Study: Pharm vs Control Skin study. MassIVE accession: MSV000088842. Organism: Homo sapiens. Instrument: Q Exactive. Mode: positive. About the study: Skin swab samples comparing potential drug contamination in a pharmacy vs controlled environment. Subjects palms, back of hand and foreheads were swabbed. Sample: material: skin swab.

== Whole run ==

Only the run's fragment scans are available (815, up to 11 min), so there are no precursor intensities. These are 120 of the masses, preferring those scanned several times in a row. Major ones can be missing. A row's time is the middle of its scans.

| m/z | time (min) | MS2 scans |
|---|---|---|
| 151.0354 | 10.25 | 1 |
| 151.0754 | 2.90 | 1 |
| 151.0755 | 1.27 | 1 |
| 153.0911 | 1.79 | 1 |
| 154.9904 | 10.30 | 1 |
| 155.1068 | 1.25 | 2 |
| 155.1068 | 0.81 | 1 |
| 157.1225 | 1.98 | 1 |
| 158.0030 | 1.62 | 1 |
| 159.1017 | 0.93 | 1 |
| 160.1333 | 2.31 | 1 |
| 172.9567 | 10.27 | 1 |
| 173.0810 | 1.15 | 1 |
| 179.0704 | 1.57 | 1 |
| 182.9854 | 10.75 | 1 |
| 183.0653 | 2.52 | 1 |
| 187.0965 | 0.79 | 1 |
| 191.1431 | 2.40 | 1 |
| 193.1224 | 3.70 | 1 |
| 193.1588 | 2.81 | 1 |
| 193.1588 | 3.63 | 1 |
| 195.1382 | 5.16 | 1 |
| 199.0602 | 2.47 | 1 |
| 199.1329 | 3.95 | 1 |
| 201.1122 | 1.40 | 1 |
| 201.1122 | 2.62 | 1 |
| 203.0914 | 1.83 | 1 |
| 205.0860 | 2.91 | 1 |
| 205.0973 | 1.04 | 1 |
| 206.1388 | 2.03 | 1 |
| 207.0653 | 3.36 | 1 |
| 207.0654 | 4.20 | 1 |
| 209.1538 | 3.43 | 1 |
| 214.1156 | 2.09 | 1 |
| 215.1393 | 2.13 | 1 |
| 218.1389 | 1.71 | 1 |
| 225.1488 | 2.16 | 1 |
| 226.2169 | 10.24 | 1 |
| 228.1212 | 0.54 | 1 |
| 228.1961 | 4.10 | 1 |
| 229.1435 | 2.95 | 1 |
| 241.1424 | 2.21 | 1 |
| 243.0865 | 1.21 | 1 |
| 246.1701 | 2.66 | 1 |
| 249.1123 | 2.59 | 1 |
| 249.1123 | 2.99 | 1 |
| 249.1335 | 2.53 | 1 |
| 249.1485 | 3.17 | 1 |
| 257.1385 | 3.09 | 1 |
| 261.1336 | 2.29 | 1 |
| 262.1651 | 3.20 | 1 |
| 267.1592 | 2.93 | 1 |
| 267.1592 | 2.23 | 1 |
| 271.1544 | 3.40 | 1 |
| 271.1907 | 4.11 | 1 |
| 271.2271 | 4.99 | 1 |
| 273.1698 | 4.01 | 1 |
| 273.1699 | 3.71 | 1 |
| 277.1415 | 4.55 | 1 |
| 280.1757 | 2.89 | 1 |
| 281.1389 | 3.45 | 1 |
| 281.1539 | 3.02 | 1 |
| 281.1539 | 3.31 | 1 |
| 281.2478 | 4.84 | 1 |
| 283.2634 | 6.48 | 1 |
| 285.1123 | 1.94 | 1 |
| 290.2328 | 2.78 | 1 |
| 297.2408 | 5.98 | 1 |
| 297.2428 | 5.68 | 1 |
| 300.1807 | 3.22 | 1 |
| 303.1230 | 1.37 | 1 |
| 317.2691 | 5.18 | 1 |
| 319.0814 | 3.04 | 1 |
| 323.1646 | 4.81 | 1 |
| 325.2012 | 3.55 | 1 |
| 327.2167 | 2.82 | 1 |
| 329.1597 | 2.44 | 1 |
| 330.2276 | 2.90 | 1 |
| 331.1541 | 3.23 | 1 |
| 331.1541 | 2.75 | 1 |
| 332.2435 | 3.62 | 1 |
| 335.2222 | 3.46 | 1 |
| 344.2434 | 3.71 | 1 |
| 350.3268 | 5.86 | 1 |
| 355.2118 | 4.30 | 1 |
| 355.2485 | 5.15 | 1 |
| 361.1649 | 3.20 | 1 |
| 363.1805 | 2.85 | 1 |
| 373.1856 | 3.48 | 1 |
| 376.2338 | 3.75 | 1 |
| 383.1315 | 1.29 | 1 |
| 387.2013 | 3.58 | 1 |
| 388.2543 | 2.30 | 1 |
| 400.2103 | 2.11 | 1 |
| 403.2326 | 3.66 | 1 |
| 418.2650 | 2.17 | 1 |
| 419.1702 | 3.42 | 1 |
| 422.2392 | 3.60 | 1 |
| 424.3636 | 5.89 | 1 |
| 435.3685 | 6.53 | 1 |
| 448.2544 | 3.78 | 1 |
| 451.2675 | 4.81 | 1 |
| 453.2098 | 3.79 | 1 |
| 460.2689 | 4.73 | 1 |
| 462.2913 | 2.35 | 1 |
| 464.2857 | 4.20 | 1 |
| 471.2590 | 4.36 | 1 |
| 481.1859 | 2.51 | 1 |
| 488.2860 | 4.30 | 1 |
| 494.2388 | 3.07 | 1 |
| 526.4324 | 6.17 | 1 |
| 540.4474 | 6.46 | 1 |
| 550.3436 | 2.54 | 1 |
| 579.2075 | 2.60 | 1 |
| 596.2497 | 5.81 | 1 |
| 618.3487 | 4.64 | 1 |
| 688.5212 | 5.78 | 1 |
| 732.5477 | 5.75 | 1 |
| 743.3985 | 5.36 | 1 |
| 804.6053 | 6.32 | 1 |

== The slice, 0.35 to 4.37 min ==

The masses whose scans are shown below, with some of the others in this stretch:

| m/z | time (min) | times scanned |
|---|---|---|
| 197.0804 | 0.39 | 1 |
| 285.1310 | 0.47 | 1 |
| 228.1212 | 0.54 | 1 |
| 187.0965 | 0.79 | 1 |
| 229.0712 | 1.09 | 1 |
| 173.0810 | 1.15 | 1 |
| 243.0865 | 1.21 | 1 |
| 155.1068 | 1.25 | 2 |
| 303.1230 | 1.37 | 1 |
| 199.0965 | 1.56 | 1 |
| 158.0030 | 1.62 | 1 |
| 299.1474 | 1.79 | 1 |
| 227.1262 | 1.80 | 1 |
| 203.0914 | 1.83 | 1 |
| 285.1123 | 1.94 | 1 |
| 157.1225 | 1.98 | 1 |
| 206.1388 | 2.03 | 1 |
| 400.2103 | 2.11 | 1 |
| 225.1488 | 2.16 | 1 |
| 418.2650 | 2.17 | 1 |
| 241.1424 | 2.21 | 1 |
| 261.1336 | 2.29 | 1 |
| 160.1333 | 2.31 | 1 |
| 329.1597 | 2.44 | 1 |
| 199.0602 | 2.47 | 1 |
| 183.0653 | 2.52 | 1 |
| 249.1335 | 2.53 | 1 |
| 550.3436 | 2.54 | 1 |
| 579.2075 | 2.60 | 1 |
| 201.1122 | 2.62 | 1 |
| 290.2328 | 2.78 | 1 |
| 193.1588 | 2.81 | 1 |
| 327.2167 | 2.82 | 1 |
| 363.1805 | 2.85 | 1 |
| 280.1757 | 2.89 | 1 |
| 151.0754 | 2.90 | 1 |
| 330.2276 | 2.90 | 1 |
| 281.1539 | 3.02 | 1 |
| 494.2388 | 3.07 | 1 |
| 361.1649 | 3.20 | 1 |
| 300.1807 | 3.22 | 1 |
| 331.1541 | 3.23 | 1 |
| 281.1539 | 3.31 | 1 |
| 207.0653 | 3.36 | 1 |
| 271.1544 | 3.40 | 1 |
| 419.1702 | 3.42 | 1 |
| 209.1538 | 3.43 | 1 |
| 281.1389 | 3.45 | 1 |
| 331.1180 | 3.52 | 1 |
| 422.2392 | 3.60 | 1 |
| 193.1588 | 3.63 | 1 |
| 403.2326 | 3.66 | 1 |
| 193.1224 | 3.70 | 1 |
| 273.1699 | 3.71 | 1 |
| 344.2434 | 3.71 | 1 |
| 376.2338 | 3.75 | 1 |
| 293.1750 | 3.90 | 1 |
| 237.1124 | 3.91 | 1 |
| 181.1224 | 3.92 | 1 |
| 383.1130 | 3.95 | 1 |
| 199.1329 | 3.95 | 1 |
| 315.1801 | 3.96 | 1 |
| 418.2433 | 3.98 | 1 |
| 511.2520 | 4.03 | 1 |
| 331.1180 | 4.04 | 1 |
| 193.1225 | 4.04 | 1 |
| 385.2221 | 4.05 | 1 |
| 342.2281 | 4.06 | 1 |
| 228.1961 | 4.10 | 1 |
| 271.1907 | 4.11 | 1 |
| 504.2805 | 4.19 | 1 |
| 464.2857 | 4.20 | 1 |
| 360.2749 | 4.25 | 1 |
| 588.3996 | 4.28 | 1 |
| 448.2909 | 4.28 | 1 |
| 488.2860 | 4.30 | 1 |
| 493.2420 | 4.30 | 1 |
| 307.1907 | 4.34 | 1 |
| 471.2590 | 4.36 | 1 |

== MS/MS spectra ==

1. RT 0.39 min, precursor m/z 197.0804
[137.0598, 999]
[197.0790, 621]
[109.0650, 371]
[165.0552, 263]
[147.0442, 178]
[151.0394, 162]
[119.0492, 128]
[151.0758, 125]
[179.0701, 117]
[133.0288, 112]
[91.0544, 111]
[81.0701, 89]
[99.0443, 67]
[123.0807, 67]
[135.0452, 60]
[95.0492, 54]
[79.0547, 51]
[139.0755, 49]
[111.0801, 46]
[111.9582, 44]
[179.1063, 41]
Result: Mass differences fit CH4O to 165.0552, CH2O2 to 151.0758, C2H6O to 151.0394, C2H4O2 to 137.0598. Fragments with one fitting formula: 151.0758 C9H11O2+, 137.0598 C8H9O2+, 123.0807 C8H11O+, 109.0650 C7H9O+, 99.0443 C5H7O2+, 95.0492 C6H7O+, 91.0544 C7H7+, 81.0701 C6H9+, 79.0547 C6H7+. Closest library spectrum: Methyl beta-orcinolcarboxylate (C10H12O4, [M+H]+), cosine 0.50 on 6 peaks; too weak to name it.

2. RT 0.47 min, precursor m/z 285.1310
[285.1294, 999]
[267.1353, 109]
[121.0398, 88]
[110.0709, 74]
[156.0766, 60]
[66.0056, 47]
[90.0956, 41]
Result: Tentative composition C10H17N6O4+. This ion alone may not settle the call. (p = 0.76).
Peak assignments:
  110.0709 C5H8N3+
  121.0398 C6H5N2O+
  156.0766 C6H10N3O2+
  285.1294 C10H17N6O4+ precursor

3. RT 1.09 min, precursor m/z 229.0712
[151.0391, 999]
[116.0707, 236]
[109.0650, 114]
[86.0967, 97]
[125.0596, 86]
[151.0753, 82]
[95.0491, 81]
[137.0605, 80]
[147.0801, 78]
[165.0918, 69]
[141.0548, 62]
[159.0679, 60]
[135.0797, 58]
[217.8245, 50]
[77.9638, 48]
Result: Fragments with one fitting formula: 141.0548 C7H9O3+, 125.0596 C7H9O2+, 109.0650 C7H9O+, 95.0491 C6H7O+.

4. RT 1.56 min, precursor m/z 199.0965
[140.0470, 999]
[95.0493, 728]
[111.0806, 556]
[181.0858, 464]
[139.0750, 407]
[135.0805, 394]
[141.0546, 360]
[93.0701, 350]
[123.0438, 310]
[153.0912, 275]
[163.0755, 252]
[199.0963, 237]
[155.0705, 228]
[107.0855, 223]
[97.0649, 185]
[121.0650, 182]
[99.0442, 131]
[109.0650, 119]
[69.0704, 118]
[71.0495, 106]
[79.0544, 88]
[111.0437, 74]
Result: Likely formula C10H14O4 ([M+H]+, ion C10H15O4+). A better scan would help confirm this. (p = 0.80).
Peak assignments:
  69.0704 C5H9+
  71.0495 C4H7O+
  79.0544 C6H7+
  93.0701 C7H9+
  95.0493 C6H7O+
  97.0649 C6H9O+
  99.0442 C5H7O2+
  107.0855 C8H11+ (C2H4O4 lost)
  109.0650 C7H9O+ (C3H6O3 lost)
  111.0437 C6H7O2+ (C4H8O2 lost)
  111.0806 C7H11O+ (C3H4O3 lost)
  121.0650 C8H9O+ (C2H6O3 lost)
  123.0438 C7H7O2+ (C3H8O2 lost)
  135.0805 C9H11O+ (CH2O2 + H2O lost)
  139.0750 C8H11O2+ (C2H4O2 lost)
  140.0470 C7H8O3+•
  141.0546 C7H9O3+ (C3H6O lost)
  153.0912 C9H13O2+ (CH2O2 lost)
  155.0705 C8H11O3+ (C2H4O lost)
  163.0755 C10H11O2+ (2 H2O lost)
  181.0858 C10H13O3+ (H2O lost)
  199.0963 C10H15O4+ precursor

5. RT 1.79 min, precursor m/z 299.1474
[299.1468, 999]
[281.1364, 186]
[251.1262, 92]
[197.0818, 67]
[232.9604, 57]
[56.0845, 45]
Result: Tentative composition C13H24NaO6+. (p = 0.55).
Peak assignments:
  197.0818 C10H13O4+
  251.1262 C12H20NaO4+ (CH4O2 lost)
  281.1364 C13H22NaO5+ (H2O lost)
  299.1468 C13H24NaO6+ precursor

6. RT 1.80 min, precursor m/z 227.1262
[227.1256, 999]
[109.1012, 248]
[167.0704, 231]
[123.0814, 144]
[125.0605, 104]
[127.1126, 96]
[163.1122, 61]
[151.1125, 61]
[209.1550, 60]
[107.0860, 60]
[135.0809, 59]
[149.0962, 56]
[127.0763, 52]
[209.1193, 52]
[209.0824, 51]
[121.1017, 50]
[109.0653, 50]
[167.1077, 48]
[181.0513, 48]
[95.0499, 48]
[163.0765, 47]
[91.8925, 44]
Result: Fragments with one fitting formula: 149.0962 C10H13O+, 109.1012 C8H13+, 107.0860 C8H11+.

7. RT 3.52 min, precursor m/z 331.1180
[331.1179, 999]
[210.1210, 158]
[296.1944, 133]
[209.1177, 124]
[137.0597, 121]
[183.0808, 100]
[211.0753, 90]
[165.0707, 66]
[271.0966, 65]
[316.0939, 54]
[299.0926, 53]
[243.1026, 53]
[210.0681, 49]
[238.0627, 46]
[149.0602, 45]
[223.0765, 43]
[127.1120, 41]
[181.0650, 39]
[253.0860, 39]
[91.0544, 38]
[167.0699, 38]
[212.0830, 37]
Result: Likely formula C18H18O6 ([M+H]+, ion C18H19O6+). A better scan would help confirm this. (p = 0.78).
Chance of each structure for C18H18O6 [M+H]+:
  COc1cc(C(C=O)=Cc2cc(OC)c(O)c(OC)c2)ccc1O (in silico) (0.15)
  Dehydrodiveratraldehyde, COc1cc(C=O)cc(-c2cc(C=O)cc(OC)c2OC)c1OC (0.06)
  none of these (0.79)
Peak assignments:
  91.0544 C7H7+
  137.0597 C8H9O2+
  149.0602 C9H9O2+
  165.0707 C13H9+
  167.0699 C9H11O3+
  181.0650 C13H9O+
  183.0808 C13H11O+
  210.0681 C14H10O2+•
  211.0753 C14H11O2+
  212.0830 C14H12O2+•
  223.0765 C15H11O2+
  238.0627 C15H10O3+•
  243.1026 C15H15O3+ (C3H4O3 lost)
  253.0860 C16H13O3+ (C2H6O3 lost)
  271.0966 C16H15O4+ (C2H4O2 lost)
  299.0926 C17H15O5+ (CH4O lost)
  316.0939 C17H16O6+•
  331.1179 C18H19O6+ precursor

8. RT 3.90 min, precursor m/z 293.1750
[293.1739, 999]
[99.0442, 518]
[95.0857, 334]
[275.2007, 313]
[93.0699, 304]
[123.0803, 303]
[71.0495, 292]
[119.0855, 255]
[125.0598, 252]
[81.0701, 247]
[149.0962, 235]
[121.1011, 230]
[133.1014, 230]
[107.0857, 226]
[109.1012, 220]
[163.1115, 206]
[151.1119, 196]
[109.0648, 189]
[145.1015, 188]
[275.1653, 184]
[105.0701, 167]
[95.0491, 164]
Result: Ion formula C17H25O4+; adduct and structure open. A better scan would help confirm this. (p = 0.97).
Peak assignments:
  71.0495 C4H7O+
  81.0701 C6H9+
  93.0699 C7H9+
  95.0491 C6H7O+
  95.0857 C7H11+
  99.0442 C5H7O2+
  105.0701 C8H9+
  107.0857 C8H11+
  109.0648 C7H9O+
  109.1012 C8H13+
  119.0855 C9H11+
  121.1011 C9H13+
  123.0803 C8H11O+
  125.0598 C7H9O2+
  133.1014 C10H13+
  145.1015 C11H13+
  149.0962 C10H13O+
  151.1119 C10H15O+
  163.1115 C11H15O+
  275.1653 C17H23O3+ (H2O lost)
  293.1739 C17H25O4+ precursor

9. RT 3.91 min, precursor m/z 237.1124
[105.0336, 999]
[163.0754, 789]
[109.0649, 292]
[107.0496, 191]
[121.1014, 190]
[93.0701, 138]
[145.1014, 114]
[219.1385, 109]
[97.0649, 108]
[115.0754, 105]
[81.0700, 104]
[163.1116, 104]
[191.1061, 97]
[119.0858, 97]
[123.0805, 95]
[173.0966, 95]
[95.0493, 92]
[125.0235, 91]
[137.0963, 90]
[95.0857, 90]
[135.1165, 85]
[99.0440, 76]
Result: Likely formula C13H16O4 ([M+H]+, ion C13H17O4+). A better scan would help confirm this. (p = 0.88).
Peak assignments:
  81.0700 C6H9+
  93.0701 C7H9+
  95.0493 C6H7O+
  95.0857 C7H11+
  97.0649 C6H9O+
  99.0440 C5H7O2+
  105.0336 C7H5O+
  107.0496 C7H7O+
  109.0649 C7H9O+
  115.0754 C6H11O2+
  119.0858 C9H11+
  121.1014 C9H13+
  123.0805 C8H11O+
  125.0235 C6H5O3+
  135.1165 C10H15+
  137.0963 C9H13O+
  145.1014 C11H13+ (C2H4O4 lost)
  163.0754 C10H11O2+ (C3H6O2 lost)
  163.1116 C11H15O+ (C2H2O3 lost)
  173.0966 C12H13O+ (CH2O2 + H2O lost)
  191.1061 C12H15O2+ (CH2O2 lost)

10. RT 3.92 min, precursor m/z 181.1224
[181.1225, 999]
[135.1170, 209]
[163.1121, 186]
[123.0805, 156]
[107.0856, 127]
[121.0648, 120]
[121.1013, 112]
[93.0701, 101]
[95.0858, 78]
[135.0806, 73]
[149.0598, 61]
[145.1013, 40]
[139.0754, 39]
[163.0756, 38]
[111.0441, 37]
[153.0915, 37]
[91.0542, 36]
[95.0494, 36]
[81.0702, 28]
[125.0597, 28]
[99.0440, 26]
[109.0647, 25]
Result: Likely Dihydroactinidiolide, CC1(C)CCCC2(C)OC(=O)C=C12 (C11H16O2, [M+H]+). (p = 0.79). Likely class: Benzofurans.
Chance of each structure for C11H16O2 [M+H]+:
  Dihydroactinidiolide, CC1(C)CCCC2(C)OC(=O)C=C12 (0.79)
  none of these (0.21)
Peak assignments:
  81.0702 C6H9+
  91.0542 C7H7+ (C4H10O2 lost)
  93.0701 C7H9+ (C4H8O2 lost)
  95.0494 C6H7O+ (C5H10O lost)
  95.0858 C7H11+ (C4H6O2 lost)
  99.0440 C5H7O2+ (C6H10 lost)
  107.0856 C8H11+ (C3H6O2 lost)
  109.0647 C7H9O+ (C4H8O lost)
  111.0441 C6H7O2+ (C5H10 lost)
  121.0648 C8H9O+ (C3H8O lost)
  121.1013 C9H13+ (C2H4O2 lost)
  123.0805 C8H11O+ (C3H6O lost)
  125.0597 C7H9O2+ (C4H8 lost)
  135.0806 C9H11O+ (C2H6O lost)
  135.1170 C10H15+ (CH2O2 lost)
  139.0754 C8H11O2+ (C3H6 lost)
  145.1013 C11H13+ (2 H2O lost)
  153.0915 C9H13O2+ (C2H4 lost)
  163.1121 C11H15O+ (H2O lost)
  181.1225 C11H17O2+ precursor

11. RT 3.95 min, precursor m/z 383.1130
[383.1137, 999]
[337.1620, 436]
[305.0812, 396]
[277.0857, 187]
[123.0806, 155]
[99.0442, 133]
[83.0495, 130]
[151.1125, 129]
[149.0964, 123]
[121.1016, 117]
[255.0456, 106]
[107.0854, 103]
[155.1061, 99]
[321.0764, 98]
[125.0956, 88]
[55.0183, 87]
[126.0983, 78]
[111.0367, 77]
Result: Tentative composition C21H19O7+. A better scan would help confirm this. (p = 0.82).
Chance of each structure for C21H18O7 [M+H]+:
  COc1cccc2c1C(=O)c1c(cc3c(c1O)C(O)CC(O)(C(C)=O)C3)C2=O (0.18)
  CC(=O)C1(O)Cc2c(O)c3c(c(O)c2C(O)C1)C(=O)c1c(C)cccc1C3=O (0.09)
  Resomycin A, COC(=O)C1c2cc3c(c(O)c2CCC1(C)O)C(=O)c1c(O)cccc1C3=O (0.07)
  none of these (0.66)
Peak assignments:
  55.0183 C3H3O+
  83.0495 C5H7O+
  99.0442 C5H7O2+
  107.0854 C8H11+
  121.1016 C9H13+
  123.0806 C8H11O+
  149.0964 C10H13O+
  277.0857 C18H13O3+
  305.0812 C19H13O4+ (C2H6O3 lost)
  321.0764 C19H13O5+ (C2H6O2 lost)
  383.1137 C21H19O7+ precursor

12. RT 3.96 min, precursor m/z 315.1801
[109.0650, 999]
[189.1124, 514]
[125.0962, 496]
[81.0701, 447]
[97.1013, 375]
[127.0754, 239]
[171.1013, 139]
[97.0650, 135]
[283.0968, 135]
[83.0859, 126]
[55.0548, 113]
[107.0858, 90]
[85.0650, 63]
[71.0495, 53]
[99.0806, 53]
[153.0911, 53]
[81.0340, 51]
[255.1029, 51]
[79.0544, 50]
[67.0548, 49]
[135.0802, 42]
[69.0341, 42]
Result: Likely formula C16H26O6 ([M+H]+, ion C16H27O6+). (p = 0.82).
Peak assignments:
  55.0548 C4H7+
  67.0548 C5H7+
  69.0341 C4H5O+
  71.0495 C4H7O+
  79.0544 C6H7+
  81.0340 C5H5O+
  81.0701 C6H9+
  83.0859 C6H11+
  85.0650 C5H9O+
  97.0650 C6H9O+
  97.1013 C7H13+
  99.0806 C6H11O+
  107.0858 C8H11+
  109.0650 C7H9O+
  125.0962 C8H13O+
  127.0754 C7H11O2+
  135.0802 C9H11O+
  153.0911 C9H13O2+
  171.1013 C9H15O3+
  189.1124 C9H17O4+

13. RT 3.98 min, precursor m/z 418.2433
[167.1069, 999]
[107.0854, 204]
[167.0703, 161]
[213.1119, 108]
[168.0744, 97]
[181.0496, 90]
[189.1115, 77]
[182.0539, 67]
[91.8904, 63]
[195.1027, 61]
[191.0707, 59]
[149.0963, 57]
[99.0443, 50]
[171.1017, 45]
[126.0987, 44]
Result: Tentative composition C20H36NO8+. (p = 0.71).
Peak assignments:
  99.0443 C5H7O2+
  107.0854 C8H11+
  149.0963 C10H13O+
  167.0703 C9H11O3+
  167.1069 C10H15O2+
  171.1017 C9H15O3+
  181.0496 C9H9O4+
  189.1115 C9H17O4+
  191.0707 C11H11O3+
  195.1027 C11H15O3+
  213.1119 C11H17O4+

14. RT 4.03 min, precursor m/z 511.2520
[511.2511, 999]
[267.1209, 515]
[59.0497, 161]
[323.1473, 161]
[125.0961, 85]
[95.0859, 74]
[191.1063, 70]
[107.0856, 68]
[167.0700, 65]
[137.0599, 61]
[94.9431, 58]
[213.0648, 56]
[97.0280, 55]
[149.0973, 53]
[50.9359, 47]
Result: Tentative composition C24H40NaO10+. A better scan would help confirm this. (p = 0.81).
Peak assignments:
  59.0497 C3H7O+
  95.0859 C7H11+
  97.0280 C5H5O2+
  107.0856 C8H11+
  125.0961 C8H13O+
  137.0599 C8H9O2+
  149.0973 C10H13O+
  167.0700 C9H11O3+
  191.1063 C12H15O2+
  267.1209 C12H20NaO5+
  323.1473 C15H24NaO6+
  511.2511 C24H40NaO10+ precursor

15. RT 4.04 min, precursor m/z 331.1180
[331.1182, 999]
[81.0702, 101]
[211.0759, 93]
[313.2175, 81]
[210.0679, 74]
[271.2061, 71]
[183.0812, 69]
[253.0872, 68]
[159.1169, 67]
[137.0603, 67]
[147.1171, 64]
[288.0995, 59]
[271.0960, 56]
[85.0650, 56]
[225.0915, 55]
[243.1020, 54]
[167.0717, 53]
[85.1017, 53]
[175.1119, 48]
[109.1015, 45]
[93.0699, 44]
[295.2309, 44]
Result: Tentative composition C18H19O6+. (p = 0.88).
Peak assignments:
  81.0702 C6H9+
  85.0650 C5H9O+
  85.1017 C6H13+
  93.0699 C7H9+
  109.1015 C8H13+
  137.0603 C8H9O2+
  147.1171 C11H15+
  159.1169 C12H15+
  175.1119 C12H15O+
  183.0812 C13H11O+
  210.0679 C14H10O2+•
  211.0759 C14H11O2+
  225.0915 C15H13O2+
  243.1020 C15H15O3+ (C3H4O3 lost)
  253.0872 C16H13O3+ (C2H6O3 lost)
  271.0960 C16H15O4+ (C2H4O2 lost)
  288.0995 C16H16O5+•
  331.1182 C18H19O6+ precursor

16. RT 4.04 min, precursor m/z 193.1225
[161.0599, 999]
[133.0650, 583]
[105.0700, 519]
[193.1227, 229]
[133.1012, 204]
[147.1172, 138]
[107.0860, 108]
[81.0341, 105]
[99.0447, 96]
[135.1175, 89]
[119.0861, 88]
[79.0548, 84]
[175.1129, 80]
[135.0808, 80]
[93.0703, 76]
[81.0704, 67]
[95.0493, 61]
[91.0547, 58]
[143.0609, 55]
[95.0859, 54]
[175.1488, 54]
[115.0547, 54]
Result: Ion formula C12H17O2+; adduct and structure open. (p = 0.99).
Peak assignments:
  79.0548 C6H7+
  81.0341 C5H5O+
  81.0704 C6H9+
  91.0547 C7H7+
  93.0703 C7H9+
  95.0493 C6H7O+ (C6H10O lost)
  95.0859 C7H11+ (C5H6O2 lost)
  99.0447 C5H7O2+ (C7H10 lost)
  105.0700 C8H9+ (C4H8O2 lost)
  107.0860 C8H11+ (C4H6O2 lost)
  115.0547 C9H7+
  119.0861 C9H11+ (C3H6O2 lost)
  133.0650 C9H9O+ (C3H8O lost)
  133.1012 C10H13+ (C2H4O2 lost)
  135.0808 C9H11O+ (C3H6O lost)
  135.1175 C10H15+ (C2H2O2 lost)
  147.1172 C11H15+ (CH2O2 lost)
  175.1129 C12H15O+ (H2O lost)
  193.1227 C12H17O2+ precursor

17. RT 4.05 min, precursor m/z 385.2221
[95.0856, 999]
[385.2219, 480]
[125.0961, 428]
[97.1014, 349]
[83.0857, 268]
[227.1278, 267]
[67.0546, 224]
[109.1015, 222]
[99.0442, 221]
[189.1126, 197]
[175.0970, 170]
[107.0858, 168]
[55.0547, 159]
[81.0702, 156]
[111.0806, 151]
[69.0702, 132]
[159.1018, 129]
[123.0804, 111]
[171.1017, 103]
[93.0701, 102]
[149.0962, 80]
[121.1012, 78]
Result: Tentative composition C20H33O7+. A better scan would help confirm this. (p = 0.81).
Peak assignments:
  55.0547 C4H7+
  67.0546 C5H7+
  69.0702 C5H9+
  81.0702 C6H9+
  83.0857 C6H11+
  93.0701 C7H9+
  95.0856 C7H11+
  97.1014 C7H13+
  99.0442 C5H7O2+
  107.0858 C8H11+
  109.1015 C8H13+
  111.0806 C7H11O+
  121.1012 C9H13+
  123.0804 C8H11O+
  125.0961 C8H13O+
  149.0962 C10H13O+
  159.1018 C8H15O3+
  171.1017 C9H15O3+
  175.0970 C8H15O4+
  189.1126 C9H17O4+
  227.1278 C12H19O4+
  385.2219 C20H33O7+ precursor

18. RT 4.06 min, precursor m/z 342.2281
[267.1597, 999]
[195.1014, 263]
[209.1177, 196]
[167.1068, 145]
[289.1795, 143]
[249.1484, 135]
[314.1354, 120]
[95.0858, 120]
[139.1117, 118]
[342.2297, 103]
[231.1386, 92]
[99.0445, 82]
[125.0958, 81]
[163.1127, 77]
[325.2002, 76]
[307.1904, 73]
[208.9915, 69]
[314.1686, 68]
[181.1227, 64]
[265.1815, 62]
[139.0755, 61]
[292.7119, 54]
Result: Likely formula C18H28O5 ([M+NH4]+, ion C18H32NO5+). (p = 0.87).
Peak assignments:
  95.0858 C7H11+
  99.0445 C5H7O2+
  125.0958 C8H13O+
  139.0755 C8H11O2+
  139.1117 C9H15O+
  163.1127 C11H15O+
  167.1068 C10H15O2+
  181.1227 C11H17O2+
  195.1014 C11H15O3+
  209.1177 C12H17O3+
  231.1386 C15H19O2+
  249.1484 C15H21O3+
  267.1597 C15H23O4+ (C3H9NO lost)
  289.1795 C18H25O3+ (2 H2O + NH3 lost)
  307.1904 C18H27O4+ (H2O + NH3 lost)
  342.2297 C18H32NO5+ precursor

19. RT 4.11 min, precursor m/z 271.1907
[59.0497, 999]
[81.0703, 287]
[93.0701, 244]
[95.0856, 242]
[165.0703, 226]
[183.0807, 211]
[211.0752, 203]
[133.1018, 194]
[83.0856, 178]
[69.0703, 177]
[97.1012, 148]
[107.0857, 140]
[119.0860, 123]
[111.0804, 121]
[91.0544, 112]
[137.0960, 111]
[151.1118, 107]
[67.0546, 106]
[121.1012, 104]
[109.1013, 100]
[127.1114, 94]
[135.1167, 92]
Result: Likely formula C15H26O4 ([M+H]+, ion C15H27O4+). (p = 0.88).
Peak assignments:
  59.0497 C3H7O+
  67.0546 C5H7+
  69.0703 C5H9+
  81.0703 C6H9+
  83.0856 C6H11+
  91.0544 C7H7+
  93.0701 C7H9+
  95.0856 C7H11+
  97.1012 C7H13+
  107.0857 C8H11+
  109.1013 C8H13+
  111.0804 C7H11O+
  119.0860 C9H11+
  121.1012 C9H13+
  127.1114 C8H15O+
  133.1018 C10H13+
  135.1167 C10H15+
  137.0960 C9H13O+
  151.1118 C10H15O+

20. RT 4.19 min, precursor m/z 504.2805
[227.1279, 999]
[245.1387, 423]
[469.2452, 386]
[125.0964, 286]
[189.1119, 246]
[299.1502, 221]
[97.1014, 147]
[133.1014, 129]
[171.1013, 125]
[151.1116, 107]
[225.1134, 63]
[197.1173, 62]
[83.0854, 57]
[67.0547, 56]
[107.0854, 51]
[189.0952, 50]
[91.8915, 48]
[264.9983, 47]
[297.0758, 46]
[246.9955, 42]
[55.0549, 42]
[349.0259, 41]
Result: Tentative composition C24H42NO10+.
Peak assignments:
  55.0549 C4H7+
  67.0547 C5H7+
  83.0854 C6H11+
  97.1014 C7H13+
  107.0854 C8H11+
  125.0964 C8H13O+
  133.1014 C10H13+
  151.1116 C10H15O+
  171.1013 C9H15O3+
  189.1119 C9H17O4+
  197.1173 C11H17O3+
  225.1134 C12H17O4+
  227.1279 C12H19O4+
  245.1387 C12H21O5+
  299.1502 C15H23O6+
  469.2452 C24H37O9+ (H2O + NH3 lost)

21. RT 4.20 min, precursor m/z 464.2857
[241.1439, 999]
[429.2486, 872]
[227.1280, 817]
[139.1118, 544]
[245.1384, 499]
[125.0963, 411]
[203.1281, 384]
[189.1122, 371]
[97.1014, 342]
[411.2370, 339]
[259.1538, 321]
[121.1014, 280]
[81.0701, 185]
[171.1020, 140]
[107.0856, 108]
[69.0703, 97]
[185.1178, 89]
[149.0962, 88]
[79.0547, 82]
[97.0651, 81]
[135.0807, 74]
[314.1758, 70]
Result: Tentative composition C22H42NO9+.
Peak assignments:
  69.0703 C5H9+
  79.0547 C6H7+
  81.0701 C6H9+
  97.0651 C6H9O+
  97.1014 C7H13+
  107.0856 C8H11+
  121.1014 C9H13+
  125.0963 C8H13O+
  135.0807 C9H11O+
  139.1118 C9H15O+
  149.0962 C10H13O+
  171.1020 C9H15O3+
  185.1178 C10H17O3+
  189.1122 C9H17O4+
  203.1281 C10H19O4+
  227.1280 C12H19O4+
  241.1439 C13H21O4+
  245.1384 C12H21O5+
  259.1538 C13H23O5+
  429.2486 C22H37O8+ (H2O + NH3 lost)

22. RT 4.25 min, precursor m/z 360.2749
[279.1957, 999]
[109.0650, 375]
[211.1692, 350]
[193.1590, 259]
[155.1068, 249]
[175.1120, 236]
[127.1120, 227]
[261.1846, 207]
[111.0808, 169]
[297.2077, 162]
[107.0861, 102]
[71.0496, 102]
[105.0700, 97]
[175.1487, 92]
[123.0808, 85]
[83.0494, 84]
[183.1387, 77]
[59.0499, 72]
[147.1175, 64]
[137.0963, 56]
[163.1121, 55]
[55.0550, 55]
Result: Likely formula C19H34O5 ([M+NH4]+, ion C19H38NO5+). A better scan would help confirm this. (p = 0.79).
Peak assignments:
  55.0550 C4H7+
  59.0499 C3H7O+
  71.0496 C4H7O+
  83.0494 C5H7O+
  105.0700 C8H9+
  107.0861 C8H11+
  109.0650 C7H9O+
  111.0808 C7H11O+
  123.0808 C8H11O+
  127.1120 C8H15O+
  137.0963 C9H13O+
  147.1175 C11H15+
  155.1068 C9H15O2+
  163.1121 C11H15O+
  175.1120 C12H15O+
  175.1487 C13H19+
  183.1387 C11H19O2+
  193.1590 C13H21O+
  211.1692 C13H23O2+
  261.1846 C17H25O2+
  279.1957 C17H27O3+

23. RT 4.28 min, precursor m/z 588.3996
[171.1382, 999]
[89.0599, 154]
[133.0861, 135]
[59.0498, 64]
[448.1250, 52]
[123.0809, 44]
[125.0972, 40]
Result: Fragments with one fitting formula: 171.1382 C10H19O2+, 133.0861 C6H13O3+, 89.0599 C4H9O2+. Ranked ion formulas (unconfirmed): C29H60NNaO7P+ 0.15.

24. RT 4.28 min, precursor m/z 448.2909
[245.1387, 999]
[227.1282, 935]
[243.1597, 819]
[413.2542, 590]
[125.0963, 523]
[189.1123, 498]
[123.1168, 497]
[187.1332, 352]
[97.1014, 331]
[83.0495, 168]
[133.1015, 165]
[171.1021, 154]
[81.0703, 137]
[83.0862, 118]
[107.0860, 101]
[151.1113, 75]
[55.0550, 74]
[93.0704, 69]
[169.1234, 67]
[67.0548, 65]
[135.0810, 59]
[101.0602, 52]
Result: Tentative composition C22H42NO8+.
Peak assignments:
  55.0550 C4H7+
  67.0548 C5H7+
  81.0703 C6H9+
  83.0495 C5H7O+
  83.0862 C6H11+
  93.0704 C7H9+
  97.1014 C7H13+
  101.0602 C5H9O2+
  107.0860 C8H11+
  123.1168 C9H15+
  125.0963 C8H13O+
  133.1015 C10H13+
  135.0810 C9H11O+
  151.1113 C10H15O+
  169.1234 C10H17O2+
  171.1021 C9H15O3+
  187.1332 C10H19O3+
  189.1123 C9H17O4+
  227.1282 C12H19O4+
  243.1597 C13H23O4+
  245.1387 C12H21O5+
  413.2542 C22H37O7+ (H2O + NH3 lost)

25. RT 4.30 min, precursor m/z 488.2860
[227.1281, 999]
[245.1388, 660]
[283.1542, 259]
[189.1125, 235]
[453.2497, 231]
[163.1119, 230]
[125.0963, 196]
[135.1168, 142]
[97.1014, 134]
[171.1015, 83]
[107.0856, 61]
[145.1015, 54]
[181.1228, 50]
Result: Tentative composition C24H42NO9+. This ion alone may not settle the call. (p = 0.71).
Peak assignments:
  97.1014 C7H13+
  107.0856 C8H11+
  125.0963 C8H13O+
  135.1168 C10H15+
  145.1015 C11H13+
  163.1119 C11H15O+
  171.1015 C9H15O3+
  181.1228 C11H17O2+
  189.1125 C9H17O4+
  227.1281 C12H19O4+
  245.1388 C12H21O5+
  283.1542 C15H23O5+
  453.2497 C24H37O8+ (H2O + NH3 lost)

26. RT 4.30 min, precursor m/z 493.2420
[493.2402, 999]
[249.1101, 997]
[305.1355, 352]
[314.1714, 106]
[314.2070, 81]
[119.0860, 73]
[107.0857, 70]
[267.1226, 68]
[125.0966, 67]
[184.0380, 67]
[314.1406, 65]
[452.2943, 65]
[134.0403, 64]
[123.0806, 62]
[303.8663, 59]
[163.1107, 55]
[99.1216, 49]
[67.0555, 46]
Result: Tentative composition C24H38NaO9+. (p = 0.72).
Peak assignments:
  107.0857 C8H11+
  119.0860 C9H11+
  123.0806 C8H11O+
  125.0966 C8H13O+
  249.1101 C12H18NaO4+
  267.1226 C14H19O5+
  305.1355 C15H22NaO5+
  493.2402 C24H38NaO9+ precursor

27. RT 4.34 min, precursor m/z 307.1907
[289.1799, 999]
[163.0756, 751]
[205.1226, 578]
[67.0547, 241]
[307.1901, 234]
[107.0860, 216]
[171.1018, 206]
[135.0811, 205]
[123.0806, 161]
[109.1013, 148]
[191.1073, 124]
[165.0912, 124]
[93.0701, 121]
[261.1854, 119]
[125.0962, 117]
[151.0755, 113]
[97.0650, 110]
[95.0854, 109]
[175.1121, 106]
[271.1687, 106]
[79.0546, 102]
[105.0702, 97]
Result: Tentatively the lipid FA 18:5;O2 (C18H26O4, [M+H]+). (p = 0.66).
Peak assignments:
  67.0547 C5H7+
  79.0546 C6H7+
  93.0701 C7H9+
  95.0854 C7H11+
  97.0650 C6H9O+
  105.0702 C8H9+
  107.0860 C8H11+
  109.1013 C8H13+
  123.0806 C8H11O+
  125.0962 C8H13O+
  135.0811 C9H11O+
  151.0755 C9H11O2+
  163.0756 C10H11O2+
  165.0912 C10H13O2+
  171.1018 C9H15O3+
  175.1121 C12H15O+
  191.1073 C12H15O2+
  205.1226 C13H17O2+
  261.1854 C17H25O2+ (CH2O2 lost)
  271.1687 C18H23O2+ (2 H2O lost)
  289.1799 C18H25O3+ (H2O lost)
  307.1901 C18H27O4+ precursor

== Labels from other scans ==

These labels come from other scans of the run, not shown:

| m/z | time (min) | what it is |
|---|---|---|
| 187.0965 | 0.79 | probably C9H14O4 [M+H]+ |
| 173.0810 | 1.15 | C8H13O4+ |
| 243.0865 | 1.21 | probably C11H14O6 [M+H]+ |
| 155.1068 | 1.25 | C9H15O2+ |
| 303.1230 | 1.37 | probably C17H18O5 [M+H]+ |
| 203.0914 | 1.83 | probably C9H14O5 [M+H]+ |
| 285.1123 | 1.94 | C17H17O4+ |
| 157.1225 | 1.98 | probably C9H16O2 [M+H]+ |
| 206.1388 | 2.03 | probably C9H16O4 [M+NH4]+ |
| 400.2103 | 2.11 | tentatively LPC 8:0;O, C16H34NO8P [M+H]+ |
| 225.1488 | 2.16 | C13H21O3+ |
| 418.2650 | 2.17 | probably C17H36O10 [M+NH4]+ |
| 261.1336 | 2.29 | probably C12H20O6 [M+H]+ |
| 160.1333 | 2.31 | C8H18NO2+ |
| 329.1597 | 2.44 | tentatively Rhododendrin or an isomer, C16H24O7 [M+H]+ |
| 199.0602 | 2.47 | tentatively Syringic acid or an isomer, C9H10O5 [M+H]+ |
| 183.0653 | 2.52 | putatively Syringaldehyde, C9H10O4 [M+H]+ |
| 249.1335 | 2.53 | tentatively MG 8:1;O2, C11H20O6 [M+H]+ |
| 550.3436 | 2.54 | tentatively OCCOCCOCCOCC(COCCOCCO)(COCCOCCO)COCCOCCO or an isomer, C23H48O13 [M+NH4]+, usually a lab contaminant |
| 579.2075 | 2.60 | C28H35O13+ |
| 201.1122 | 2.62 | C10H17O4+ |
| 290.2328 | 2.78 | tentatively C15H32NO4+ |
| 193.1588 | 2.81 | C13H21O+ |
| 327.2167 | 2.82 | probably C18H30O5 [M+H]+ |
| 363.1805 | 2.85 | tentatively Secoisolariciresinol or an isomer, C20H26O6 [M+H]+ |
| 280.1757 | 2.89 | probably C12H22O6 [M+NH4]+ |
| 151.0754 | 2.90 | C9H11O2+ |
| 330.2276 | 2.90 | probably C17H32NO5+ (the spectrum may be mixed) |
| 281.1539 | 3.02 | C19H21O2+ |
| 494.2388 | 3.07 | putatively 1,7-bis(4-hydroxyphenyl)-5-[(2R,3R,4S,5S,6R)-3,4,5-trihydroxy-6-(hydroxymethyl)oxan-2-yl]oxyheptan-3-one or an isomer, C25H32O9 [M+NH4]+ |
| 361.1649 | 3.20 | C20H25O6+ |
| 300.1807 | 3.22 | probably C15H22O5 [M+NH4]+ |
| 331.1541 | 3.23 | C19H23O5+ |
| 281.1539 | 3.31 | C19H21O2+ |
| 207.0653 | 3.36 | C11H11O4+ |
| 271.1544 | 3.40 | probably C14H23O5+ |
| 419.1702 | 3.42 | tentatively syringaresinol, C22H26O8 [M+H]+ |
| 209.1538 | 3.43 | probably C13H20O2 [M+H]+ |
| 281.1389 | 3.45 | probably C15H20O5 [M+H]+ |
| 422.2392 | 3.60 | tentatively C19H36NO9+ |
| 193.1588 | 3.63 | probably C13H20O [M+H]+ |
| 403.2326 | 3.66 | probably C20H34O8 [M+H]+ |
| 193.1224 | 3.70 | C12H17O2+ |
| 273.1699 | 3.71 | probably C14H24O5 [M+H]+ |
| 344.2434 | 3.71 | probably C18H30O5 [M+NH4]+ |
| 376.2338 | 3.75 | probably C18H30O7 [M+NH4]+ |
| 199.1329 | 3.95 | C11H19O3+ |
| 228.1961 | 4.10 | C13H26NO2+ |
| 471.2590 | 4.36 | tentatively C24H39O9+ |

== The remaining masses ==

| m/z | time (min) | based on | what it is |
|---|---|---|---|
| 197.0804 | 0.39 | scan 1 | not assigned |
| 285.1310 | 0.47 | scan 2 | tentatively C10H17N6O4+ |
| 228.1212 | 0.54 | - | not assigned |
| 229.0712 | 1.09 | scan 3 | not assigned |
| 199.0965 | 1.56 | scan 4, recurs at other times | probably C10H14O4 [M+H]+ (perhaps background, or a peak's tail) |
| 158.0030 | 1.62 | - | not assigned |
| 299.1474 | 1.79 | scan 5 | tentatively C13H24NaO6+ |
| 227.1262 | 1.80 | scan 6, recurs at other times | not assigned (perhaps background, or a peak's tail) |
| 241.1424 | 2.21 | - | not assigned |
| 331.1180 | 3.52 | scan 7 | probably C18H18O6 [M+H]+ |
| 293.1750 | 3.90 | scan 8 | probably C17H25O4+ |
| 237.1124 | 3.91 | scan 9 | probably C13H16O4 [M+H]+ |
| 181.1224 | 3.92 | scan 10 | likely Dihydroactinidiolide, C11H16O2 [M+H]+ |
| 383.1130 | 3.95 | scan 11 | tentatively C21H19O7+ |
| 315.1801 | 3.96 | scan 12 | probably C16H26O6 [M+H]+ |
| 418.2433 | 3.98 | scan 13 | tentatively C20H36NO8+ |
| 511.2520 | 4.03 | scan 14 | tentatively C24H40NaO10+ |
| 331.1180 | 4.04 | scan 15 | tentatively C18H19O6+ |
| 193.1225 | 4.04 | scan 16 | C12H17O2+ |
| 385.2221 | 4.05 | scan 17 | tentatively C20H33O7+ |
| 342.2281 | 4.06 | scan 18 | probably C18H28O5 [M+NH4]+ |
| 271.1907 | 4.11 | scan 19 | probably C15H26O4 [M+H]+ |
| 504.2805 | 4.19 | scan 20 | tentatively C24H42NO10+ |
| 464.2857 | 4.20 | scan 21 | tentatively C22H42NO9+ |
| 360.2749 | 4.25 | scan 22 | probably C19H34O5 [M+NH4]+ |
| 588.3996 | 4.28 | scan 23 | not assigned |
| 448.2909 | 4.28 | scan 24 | tentatively C22H42NO8+ |
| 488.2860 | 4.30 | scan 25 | tentatively C24H42NO9+ |
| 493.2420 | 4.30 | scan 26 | tentatively C24H38NaO9+ |
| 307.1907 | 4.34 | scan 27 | tentatively FA 18:5;O2, C18H26O4 [M+H]+ |